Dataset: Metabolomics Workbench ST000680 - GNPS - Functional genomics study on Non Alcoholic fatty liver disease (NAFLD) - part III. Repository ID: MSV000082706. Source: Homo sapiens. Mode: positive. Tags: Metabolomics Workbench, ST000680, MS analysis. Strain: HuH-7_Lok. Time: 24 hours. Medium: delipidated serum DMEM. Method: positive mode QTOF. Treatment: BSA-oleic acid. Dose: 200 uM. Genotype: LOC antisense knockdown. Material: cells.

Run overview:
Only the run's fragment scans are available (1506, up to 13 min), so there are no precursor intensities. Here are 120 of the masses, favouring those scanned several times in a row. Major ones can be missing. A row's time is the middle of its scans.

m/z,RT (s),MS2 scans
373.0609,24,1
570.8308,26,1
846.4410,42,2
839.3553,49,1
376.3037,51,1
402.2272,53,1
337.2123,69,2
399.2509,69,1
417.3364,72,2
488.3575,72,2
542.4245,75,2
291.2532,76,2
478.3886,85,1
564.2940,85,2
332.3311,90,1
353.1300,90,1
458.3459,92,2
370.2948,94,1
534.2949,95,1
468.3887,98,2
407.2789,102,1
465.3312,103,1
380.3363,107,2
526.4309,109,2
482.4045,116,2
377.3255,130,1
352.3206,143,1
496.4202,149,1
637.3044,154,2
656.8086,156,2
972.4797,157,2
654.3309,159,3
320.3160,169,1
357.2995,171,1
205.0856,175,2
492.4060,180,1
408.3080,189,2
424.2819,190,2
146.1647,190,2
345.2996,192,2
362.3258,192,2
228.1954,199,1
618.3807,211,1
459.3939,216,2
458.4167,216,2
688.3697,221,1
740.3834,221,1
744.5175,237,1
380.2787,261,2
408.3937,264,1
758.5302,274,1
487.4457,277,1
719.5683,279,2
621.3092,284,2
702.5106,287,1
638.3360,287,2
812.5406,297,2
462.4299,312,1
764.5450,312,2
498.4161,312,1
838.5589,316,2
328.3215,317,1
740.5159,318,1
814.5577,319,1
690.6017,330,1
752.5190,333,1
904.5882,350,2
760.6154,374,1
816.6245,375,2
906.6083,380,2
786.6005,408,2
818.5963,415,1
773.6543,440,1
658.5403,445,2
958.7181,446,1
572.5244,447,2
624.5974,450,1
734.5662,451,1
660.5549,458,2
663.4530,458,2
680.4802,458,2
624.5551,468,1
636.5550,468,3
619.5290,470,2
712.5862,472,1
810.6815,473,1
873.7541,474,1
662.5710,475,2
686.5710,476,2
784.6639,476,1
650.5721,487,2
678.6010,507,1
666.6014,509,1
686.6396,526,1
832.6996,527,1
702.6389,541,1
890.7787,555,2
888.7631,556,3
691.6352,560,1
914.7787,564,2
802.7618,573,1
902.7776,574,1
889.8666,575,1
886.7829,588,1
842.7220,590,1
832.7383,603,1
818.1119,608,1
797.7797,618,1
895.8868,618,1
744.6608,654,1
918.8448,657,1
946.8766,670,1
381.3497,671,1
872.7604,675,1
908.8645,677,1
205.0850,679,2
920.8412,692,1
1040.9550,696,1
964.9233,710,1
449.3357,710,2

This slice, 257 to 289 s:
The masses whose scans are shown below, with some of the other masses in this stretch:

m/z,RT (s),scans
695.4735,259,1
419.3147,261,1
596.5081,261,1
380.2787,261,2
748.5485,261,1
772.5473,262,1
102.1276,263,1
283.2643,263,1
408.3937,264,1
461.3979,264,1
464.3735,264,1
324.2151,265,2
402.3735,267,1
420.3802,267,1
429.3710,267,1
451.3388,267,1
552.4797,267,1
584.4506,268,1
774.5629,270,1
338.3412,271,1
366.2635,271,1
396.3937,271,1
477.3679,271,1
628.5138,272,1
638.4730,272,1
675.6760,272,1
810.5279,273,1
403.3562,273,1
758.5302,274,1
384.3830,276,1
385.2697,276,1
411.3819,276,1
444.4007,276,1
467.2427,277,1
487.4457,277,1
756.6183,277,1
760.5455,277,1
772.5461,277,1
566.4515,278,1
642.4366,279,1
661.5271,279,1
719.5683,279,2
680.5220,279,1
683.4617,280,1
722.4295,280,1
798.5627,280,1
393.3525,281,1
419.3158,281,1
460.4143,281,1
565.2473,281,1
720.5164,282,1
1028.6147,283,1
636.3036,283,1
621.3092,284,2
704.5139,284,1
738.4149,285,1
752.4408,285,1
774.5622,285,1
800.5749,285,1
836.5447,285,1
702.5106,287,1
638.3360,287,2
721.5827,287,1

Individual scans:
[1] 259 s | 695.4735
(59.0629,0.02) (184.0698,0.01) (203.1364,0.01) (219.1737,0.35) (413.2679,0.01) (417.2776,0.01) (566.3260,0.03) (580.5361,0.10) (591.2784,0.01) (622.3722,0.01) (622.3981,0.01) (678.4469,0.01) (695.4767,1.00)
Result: Ion formula probably C40H63N4O6+.
Annotated peaks:
- 695.4767 C40H63N4O6+ precursor
- 219.1737 C15H23O+

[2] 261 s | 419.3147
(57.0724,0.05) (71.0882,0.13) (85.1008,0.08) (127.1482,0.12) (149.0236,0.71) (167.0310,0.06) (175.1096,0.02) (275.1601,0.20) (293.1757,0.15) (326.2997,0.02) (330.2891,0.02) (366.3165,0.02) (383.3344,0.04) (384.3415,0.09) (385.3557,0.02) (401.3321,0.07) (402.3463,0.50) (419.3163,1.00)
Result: C26H43O4+; most likely C26H42O4 as [M+H]+. No structure assigned.
Annotated peaks:
- 419.3163 C26H43O4+ precursor
- 293.1757 C17H25O4+
- 149.0236 C8H5O3+
- 127.1482 C9H19+
- 85.1008 C6H13+

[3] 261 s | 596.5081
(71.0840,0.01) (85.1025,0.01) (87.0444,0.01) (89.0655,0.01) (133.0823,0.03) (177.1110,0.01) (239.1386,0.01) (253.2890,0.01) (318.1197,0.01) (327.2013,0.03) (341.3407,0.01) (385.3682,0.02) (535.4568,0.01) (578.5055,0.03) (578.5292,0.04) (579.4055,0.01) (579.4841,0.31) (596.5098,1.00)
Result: Ion formula probably C32H70NO8+. This spectrum alone may not be enough to confirm it.
Annotated peaks:
- 596.5098 C32H70NO8+ precursor
- 579.4841 C32H67O8+
- 327.2013 C14H31O8+
Possible structures for C32H66O8 [M+NH4]+ (probability):
- CCCCCCCCCCCCCCCCCCOCCOCCOCCOCCOCCOCCOCCO (0.28)
- something else (0.72)

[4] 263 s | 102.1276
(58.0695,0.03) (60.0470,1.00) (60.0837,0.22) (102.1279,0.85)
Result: Ion formula probably C6H16N+.

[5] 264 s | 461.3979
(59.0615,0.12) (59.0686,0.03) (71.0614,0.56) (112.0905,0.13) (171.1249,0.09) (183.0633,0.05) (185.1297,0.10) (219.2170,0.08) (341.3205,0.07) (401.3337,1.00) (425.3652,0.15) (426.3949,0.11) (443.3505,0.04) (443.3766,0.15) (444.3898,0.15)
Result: Ion formula probably C30H53O3+. A better scan would help confirm this.

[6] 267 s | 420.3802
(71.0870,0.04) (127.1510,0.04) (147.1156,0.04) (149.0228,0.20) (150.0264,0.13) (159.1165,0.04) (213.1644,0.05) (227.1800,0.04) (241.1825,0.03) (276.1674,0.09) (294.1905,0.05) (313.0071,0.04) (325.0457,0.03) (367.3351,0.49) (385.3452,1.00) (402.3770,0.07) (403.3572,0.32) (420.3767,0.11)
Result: Ion formula probably C27H50NO2+. Another ion of the same compound would help confirm this.
Annotated peaks:
- 403.3572 C27H47O2+
- 385.3452 C27H45O+
- 367.3351 C27H43+
- 213.1644 C16H21+
- 159.1165 C12H15+

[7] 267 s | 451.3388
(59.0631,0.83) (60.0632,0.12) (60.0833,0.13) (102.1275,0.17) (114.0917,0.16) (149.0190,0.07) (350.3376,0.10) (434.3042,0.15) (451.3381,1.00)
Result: By mass alone: 114.0917 C6H12NO+, 102.1275 C6H16N+. No formula scored well. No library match.

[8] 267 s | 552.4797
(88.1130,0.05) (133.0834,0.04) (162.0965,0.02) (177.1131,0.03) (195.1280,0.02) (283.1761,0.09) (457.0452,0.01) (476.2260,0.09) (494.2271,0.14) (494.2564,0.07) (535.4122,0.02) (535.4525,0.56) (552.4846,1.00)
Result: Ion formula probably C30H66NO7+. A better scan would help confirm this.

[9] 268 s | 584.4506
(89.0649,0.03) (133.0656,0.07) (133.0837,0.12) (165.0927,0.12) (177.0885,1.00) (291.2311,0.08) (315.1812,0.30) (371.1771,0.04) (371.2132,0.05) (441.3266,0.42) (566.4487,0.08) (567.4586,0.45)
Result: Composition C33H62NO7+; not identified further. A better scan would help confirm this.

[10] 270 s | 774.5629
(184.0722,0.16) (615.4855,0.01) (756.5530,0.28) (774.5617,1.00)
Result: Ion formula probably C42H81NO9P+.
Annotated peaks:
- 774.5617 C42H81NO9P+ precursor
- 756.5530 C42H79NO8P+
- 184.0722 C5H15NO4P+

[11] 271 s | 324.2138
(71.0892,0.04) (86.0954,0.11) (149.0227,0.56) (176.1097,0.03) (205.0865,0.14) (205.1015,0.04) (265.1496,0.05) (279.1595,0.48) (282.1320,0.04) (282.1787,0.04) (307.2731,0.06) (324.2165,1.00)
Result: Composition C18H30NO4+; not identified further.
Annotated peaks:
- 324.2165 C18H30NO4+ precursor
- 279.1595 C16H23O4+
- 149.0227 C8H5O3+
- 86.0954 C5H12N+
Possible structures for C18H26O4 [M+NH4]+ (probability):
- Dipentyl phthalate, CCCCCOC(=O)c1ccccc1C(=O)OCCCCC (0.09)
- 1-O-butyl 4-O-hexyl benzene-1,4-dicarboxylate, CCCCCCOC(=O)c1ccc(C(=O)OCCCC)cc1 (0.05)
- something else (0.86)

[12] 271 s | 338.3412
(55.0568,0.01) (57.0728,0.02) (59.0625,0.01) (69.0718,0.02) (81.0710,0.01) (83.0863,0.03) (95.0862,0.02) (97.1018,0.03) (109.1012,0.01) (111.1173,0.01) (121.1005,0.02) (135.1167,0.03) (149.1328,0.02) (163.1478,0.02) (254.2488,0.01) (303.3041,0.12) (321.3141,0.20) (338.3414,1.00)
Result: Composition C22H44NO+; not identified further. Class: Fatty Acyls.
Annotated peaks:
- 338.3414 C22H44NO+ precursor
- 321.3141 C22H41O+
- 303.3041 C22H39+
- 254.2488 C16H32NO+
- 163.1478 C12H19+
- 149.1328 C11H17+
- 135.1167 C10H15+
- 121.1005 C9H13+
- 111.1173 C8H15+
- 109.1012 C8H13+
- 97.1018 C7H13+
- 95.0862 C7H11+
- 83.0863 C6H11+

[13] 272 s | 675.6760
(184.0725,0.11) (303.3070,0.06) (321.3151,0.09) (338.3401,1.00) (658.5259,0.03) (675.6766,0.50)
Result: Probably FA 22:1 amide, C22H43NO, as [2M+H]+. Another ion of the same compound would help confirm this.
Annotated peaks:
- 675.6766 C44H87N2O2+ precursor
- 338.3401 C22H44NO+
- 321.3151 C22H41O+

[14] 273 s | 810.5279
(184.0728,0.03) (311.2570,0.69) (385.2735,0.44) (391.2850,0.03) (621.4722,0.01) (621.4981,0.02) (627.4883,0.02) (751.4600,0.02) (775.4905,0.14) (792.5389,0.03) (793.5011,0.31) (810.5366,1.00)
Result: Mass differences fit NH3 to 793.5011, H2O + NH3 to 775.4905. No formula scored well. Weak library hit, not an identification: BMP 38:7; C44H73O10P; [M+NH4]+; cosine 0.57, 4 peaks.

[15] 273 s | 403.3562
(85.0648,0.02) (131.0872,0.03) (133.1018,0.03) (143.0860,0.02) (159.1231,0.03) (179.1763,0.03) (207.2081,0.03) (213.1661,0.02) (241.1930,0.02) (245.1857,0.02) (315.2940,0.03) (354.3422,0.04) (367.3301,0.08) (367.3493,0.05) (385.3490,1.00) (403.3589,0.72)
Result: Composition C27H47O2+; not identified further.

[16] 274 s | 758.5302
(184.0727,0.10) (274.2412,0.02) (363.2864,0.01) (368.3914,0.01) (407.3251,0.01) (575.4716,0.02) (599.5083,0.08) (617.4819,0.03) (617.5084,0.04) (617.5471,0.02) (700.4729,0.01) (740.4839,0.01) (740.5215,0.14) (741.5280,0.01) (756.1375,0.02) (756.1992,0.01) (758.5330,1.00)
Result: Ion formula probably C41H77NO9P+.
Annotated peaks:
- 758.5330 C41H77NO9P+ precursor
- 740.5215 C41H75NO8P+
- 617.5471 C40H73O4+
- 617.5084 C39H70O3P+
- 184.0727 C5H15NO4P+

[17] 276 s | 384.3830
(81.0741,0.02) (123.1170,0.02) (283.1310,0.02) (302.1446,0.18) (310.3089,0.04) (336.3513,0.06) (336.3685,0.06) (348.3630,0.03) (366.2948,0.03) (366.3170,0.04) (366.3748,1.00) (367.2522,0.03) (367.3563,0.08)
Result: Tentative formulas, best first: C24H50NO2+, score 0.95. Top candidate: [M+H]+ of C24H49NO2. Under C24H50NO2+: assigned product ions: 367.3563 C24H47O2+, 366.3748 C24H48NO+. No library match.

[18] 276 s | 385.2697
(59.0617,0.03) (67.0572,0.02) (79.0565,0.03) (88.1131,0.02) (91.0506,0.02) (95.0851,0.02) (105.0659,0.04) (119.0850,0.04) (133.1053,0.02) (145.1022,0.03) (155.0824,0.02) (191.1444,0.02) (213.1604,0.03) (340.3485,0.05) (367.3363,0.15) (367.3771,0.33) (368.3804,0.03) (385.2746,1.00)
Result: By mass alone: 119.0850 C9H11+, 95.0851 C7H11+. No formula scored well. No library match.

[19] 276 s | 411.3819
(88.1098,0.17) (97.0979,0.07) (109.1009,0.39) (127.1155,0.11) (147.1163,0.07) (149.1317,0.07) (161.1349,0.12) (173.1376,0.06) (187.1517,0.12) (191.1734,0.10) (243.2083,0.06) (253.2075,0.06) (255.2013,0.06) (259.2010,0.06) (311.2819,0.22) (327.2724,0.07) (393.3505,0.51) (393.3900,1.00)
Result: Ion formula probably C26H51O3+. A better scan would help confirm this.

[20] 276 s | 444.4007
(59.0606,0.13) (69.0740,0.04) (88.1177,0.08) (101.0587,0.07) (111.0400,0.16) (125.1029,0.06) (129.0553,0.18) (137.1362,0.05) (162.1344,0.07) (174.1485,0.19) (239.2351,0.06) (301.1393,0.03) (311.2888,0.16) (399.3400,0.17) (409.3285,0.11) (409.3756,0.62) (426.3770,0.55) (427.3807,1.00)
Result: By mass alone: 129.0553 C6H9O3+, 59.0606 C2H7N2+. No formula scored well. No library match.

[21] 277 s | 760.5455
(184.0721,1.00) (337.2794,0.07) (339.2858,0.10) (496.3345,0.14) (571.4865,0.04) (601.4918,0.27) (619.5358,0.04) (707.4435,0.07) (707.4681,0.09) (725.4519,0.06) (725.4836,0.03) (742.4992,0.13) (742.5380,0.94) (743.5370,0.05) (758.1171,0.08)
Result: Ion formula probably C41H79NO9P+. A better scan would help confirm this.
Annotated peaks:
- 742.5380 C41H77NO8P+
- 601.4918 C35H70O5P+
- 571.4865 C34H68O4P+
- 184.0721 C5H15NO4P+

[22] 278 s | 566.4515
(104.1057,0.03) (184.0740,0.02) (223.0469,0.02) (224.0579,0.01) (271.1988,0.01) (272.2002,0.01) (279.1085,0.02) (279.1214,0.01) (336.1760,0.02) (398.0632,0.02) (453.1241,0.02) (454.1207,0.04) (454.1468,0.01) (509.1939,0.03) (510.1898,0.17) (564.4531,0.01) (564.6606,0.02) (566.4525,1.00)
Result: Ion formula probably C30H65NO6P+.

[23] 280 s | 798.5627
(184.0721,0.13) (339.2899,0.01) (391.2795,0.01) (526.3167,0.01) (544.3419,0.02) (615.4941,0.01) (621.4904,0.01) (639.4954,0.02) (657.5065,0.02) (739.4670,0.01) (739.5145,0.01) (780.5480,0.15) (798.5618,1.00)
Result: C44H81NO9P+; most likely C44H80NO9P as [M+H]+. No structure assigned. A better scan would help confirm this.
Annotated peaks:
- 798.5618 C44H81NO9P+ precursor
- 780.5480 C44H79NO8P+
- 615.4941 C39H67O5+
- 544.3419 C28H51NO7P+
- 339.2899 C21H39O3+
- 184.0721 C5H15NO4P+

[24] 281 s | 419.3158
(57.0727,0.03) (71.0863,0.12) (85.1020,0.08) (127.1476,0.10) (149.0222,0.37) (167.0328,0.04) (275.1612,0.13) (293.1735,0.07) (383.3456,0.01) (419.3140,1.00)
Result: Likely Diisononyl phthalate, CC(C)CCCCCCOC(=O)c1ccccc1C(=O)OCCCCCCC(C)C or a close isomer (C26H42O4, [M+H]+). Class: Benzene and substituted derivatives.
Annotated peaks:
- 419.3140 C26H43O4+ precursor
- 293.1735 C17H25O4+
- 167.0328 C8H7O4+
- 149.0222 C8H5O3+
- 127.1476 C9H19+
- 85.1020 C6H13+
- 71.0863 C5H11+

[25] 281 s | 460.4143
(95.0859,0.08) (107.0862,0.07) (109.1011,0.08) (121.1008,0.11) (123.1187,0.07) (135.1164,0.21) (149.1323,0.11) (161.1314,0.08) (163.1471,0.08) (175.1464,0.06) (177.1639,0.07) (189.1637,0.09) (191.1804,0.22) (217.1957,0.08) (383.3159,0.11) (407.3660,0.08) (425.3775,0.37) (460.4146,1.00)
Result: C30H54NO2+; most likely C30H50O2 as [M+NH4]+. No structure assigned.
Annotated peaks:
- 460.4146 C30H54NO2+ precursor
- 425.3775 C30H49O+
- 407.3660 C30H47+
- 217.1957 C16H25+
- 189.1637 C14H21+
- 177.1639 C13H21+
- 163.1471 C12H19+
- 161.1314 C12H17+
- 149.1323 C11H17+
- 135.1164 C10H15+
- 121.1008 C9H13+
- 109.1011 C8H13+
- 107.0862 C8H11+
- 95.0859 C7H11+
Possible structures for C30H50O2 [M+NH4]+ (probability):
- diepoxysqualene, CC(=CCCC=C(C)CCC=C(C)CCC1OC1(C)C)CCC=C(C)CCC1OC1(C)C (0.11)
- CC(=CCCC=C(C)CCC1OC1(C)C)CCC=C(C)CCC=C(C)CCC1OC1(C)C (0.04)
- Lup-20(29)-ene-2alpha,3beta-diol, C=C(C)C1CCC2(C)CCC3(C)C(CCC4C5(C)CC(O)C(O)C(C)(C)C5CCC43C)C12 (0.03)
- something else (0.82)

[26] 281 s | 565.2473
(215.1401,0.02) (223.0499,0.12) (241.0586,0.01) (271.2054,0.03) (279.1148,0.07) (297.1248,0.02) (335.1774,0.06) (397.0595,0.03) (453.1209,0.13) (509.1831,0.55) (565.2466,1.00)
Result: Ion formula probably C29H43O7P2+.
Annotated peaks:
- 565.2466 C29H43O7P2+ precursor
- 509.1831 C25H35O7P2+
- 453.1209 C21H27O7P2+
- 397.0595 C17H19O7P2+
- 271.2054 C19H27O+
- 223.0499 C4H17O6P2+

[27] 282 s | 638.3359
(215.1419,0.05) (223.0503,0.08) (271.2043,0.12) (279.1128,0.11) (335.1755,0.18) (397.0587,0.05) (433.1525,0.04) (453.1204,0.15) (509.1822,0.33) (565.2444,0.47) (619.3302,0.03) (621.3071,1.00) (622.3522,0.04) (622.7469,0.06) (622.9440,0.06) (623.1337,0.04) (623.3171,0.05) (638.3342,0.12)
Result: Ion formula probably C33H54NO7P2+.
Annotated peaks:
- 638.3342 C33H54NO7P2+ precursor
- 621.3071 C33H51O7P2+
- 565.2444 C29H43O7P2+
- 509.1822 C25H35O7P2+
- 453.1204 C21H27O7P2+
- 397.0587 C17H19O7P2+
- 271.2043 C19H27O+
- 215.1419 C15H19O+
Possible structures for C33H50O7P2 [M+NH4]+ (probability):
- CC(C)(C)c1ccc(OP2OCC3(CO2)COP(=O)(Oc2ccc(C(C)(C)C)cc2C(C)(C)C)OC3)c(C(C)(C)C)c1 (0.39)
- something else (0.61)

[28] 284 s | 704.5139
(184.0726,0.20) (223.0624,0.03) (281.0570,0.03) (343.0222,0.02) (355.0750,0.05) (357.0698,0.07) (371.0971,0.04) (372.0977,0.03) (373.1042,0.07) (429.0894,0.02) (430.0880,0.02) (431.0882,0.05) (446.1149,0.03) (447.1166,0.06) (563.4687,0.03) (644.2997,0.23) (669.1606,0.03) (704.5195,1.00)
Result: Ion formula probably C38H73NO8P+. What was isolated is the M+2 isotope of that ion.

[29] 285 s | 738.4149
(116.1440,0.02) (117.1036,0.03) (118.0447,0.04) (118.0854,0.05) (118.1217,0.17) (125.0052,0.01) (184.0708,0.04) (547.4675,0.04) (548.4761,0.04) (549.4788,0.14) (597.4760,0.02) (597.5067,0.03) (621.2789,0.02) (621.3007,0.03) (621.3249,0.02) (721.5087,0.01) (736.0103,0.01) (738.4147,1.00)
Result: By mass alone: 118.1217 C6H16NO+, 118.0854 C5H12NO2+, 116.1440 C7H18N+. No formula scored well. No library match.

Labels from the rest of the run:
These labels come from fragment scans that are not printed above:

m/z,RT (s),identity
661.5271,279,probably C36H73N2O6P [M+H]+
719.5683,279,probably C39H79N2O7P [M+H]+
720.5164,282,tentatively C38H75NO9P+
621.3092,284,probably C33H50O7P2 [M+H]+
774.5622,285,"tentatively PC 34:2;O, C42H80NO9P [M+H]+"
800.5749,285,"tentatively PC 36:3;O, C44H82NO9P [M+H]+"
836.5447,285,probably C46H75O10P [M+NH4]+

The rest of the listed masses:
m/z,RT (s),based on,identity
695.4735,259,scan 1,tentatively C40H63N4O6+
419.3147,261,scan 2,probably C26H42O4 [M+H]+
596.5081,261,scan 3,tentatively C32H70NO8+
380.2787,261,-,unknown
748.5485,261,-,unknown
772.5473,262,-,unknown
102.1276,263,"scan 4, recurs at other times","tentatively C6H16N+ (perhaps background, or a peak's tail)"
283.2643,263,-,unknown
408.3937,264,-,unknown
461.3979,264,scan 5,tentatively C30H53O3+
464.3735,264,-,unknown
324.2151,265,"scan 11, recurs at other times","C18H30NO4+ (perhaps background, or a peak's tail)"
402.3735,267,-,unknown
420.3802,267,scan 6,tentatively C27H50NO2+
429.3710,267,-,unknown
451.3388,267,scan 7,unknown
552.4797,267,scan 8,tentatively C30H66NO7+
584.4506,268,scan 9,probably C33H62NO7+
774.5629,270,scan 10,tentatively C42H81NO9P+
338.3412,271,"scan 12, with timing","probably [M+H]+ of the molecule that gives 675.6760 (likely FA 22:1 amide), usually a lab contaminant"
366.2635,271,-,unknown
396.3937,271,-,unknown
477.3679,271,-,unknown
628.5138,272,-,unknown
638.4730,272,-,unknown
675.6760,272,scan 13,"likely FA 22:1 amide, C22H43NO [2M+H]+, usually a lab contaminant"
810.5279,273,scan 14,unknown
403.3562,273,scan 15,probably C27H47O2+
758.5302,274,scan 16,tentatively C41H77NO9P+
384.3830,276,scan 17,unknown
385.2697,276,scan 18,unknown
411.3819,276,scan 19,tentatively C26H51O3+
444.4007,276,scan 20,unknown
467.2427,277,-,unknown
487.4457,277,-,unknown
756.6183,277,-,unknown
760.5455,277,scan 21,tentatively C41H79NO9P+
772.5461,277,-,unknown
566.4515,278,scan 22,tentatively C30H65NO6P+
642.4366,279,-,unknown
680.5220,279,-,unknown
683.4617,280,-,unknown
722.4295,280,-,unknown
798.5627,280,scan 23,probably C44H80NO9P [M+H]+
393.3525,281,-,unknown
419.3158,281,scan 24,"likely Diisononyl phthalate or an isomer, C26H42O4 [M+H]+, usually a lab contaminant"
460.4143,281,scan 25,probably C30H50O2 [M+NH4]+
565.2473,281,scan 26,tentatively C29H43O7P2+
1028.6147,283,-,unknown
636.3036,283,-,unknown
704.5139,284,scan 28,perhaps an isotope peak of C38H73NO8P+
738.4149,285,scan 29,unknown
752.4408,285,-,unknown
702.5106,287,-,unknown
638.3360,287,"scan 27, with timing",probably [M+NH4]+ of the molecule that gives 621.3092 (C33H50O7P2)
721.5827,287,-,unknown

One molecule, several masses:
- At 272 s, 2 masses probably come from one molecule, likely FA 22:1 amide (C22H43NO), usually a lab contaminant: 675.6760 [2M+H]+ and 338.3412 [M+H]+.
- At 284 s, 2 masses probably come from one molecule, C33H50O7P2: 621.3092 [M+H]+ and 638.3360 [M+NH4]+.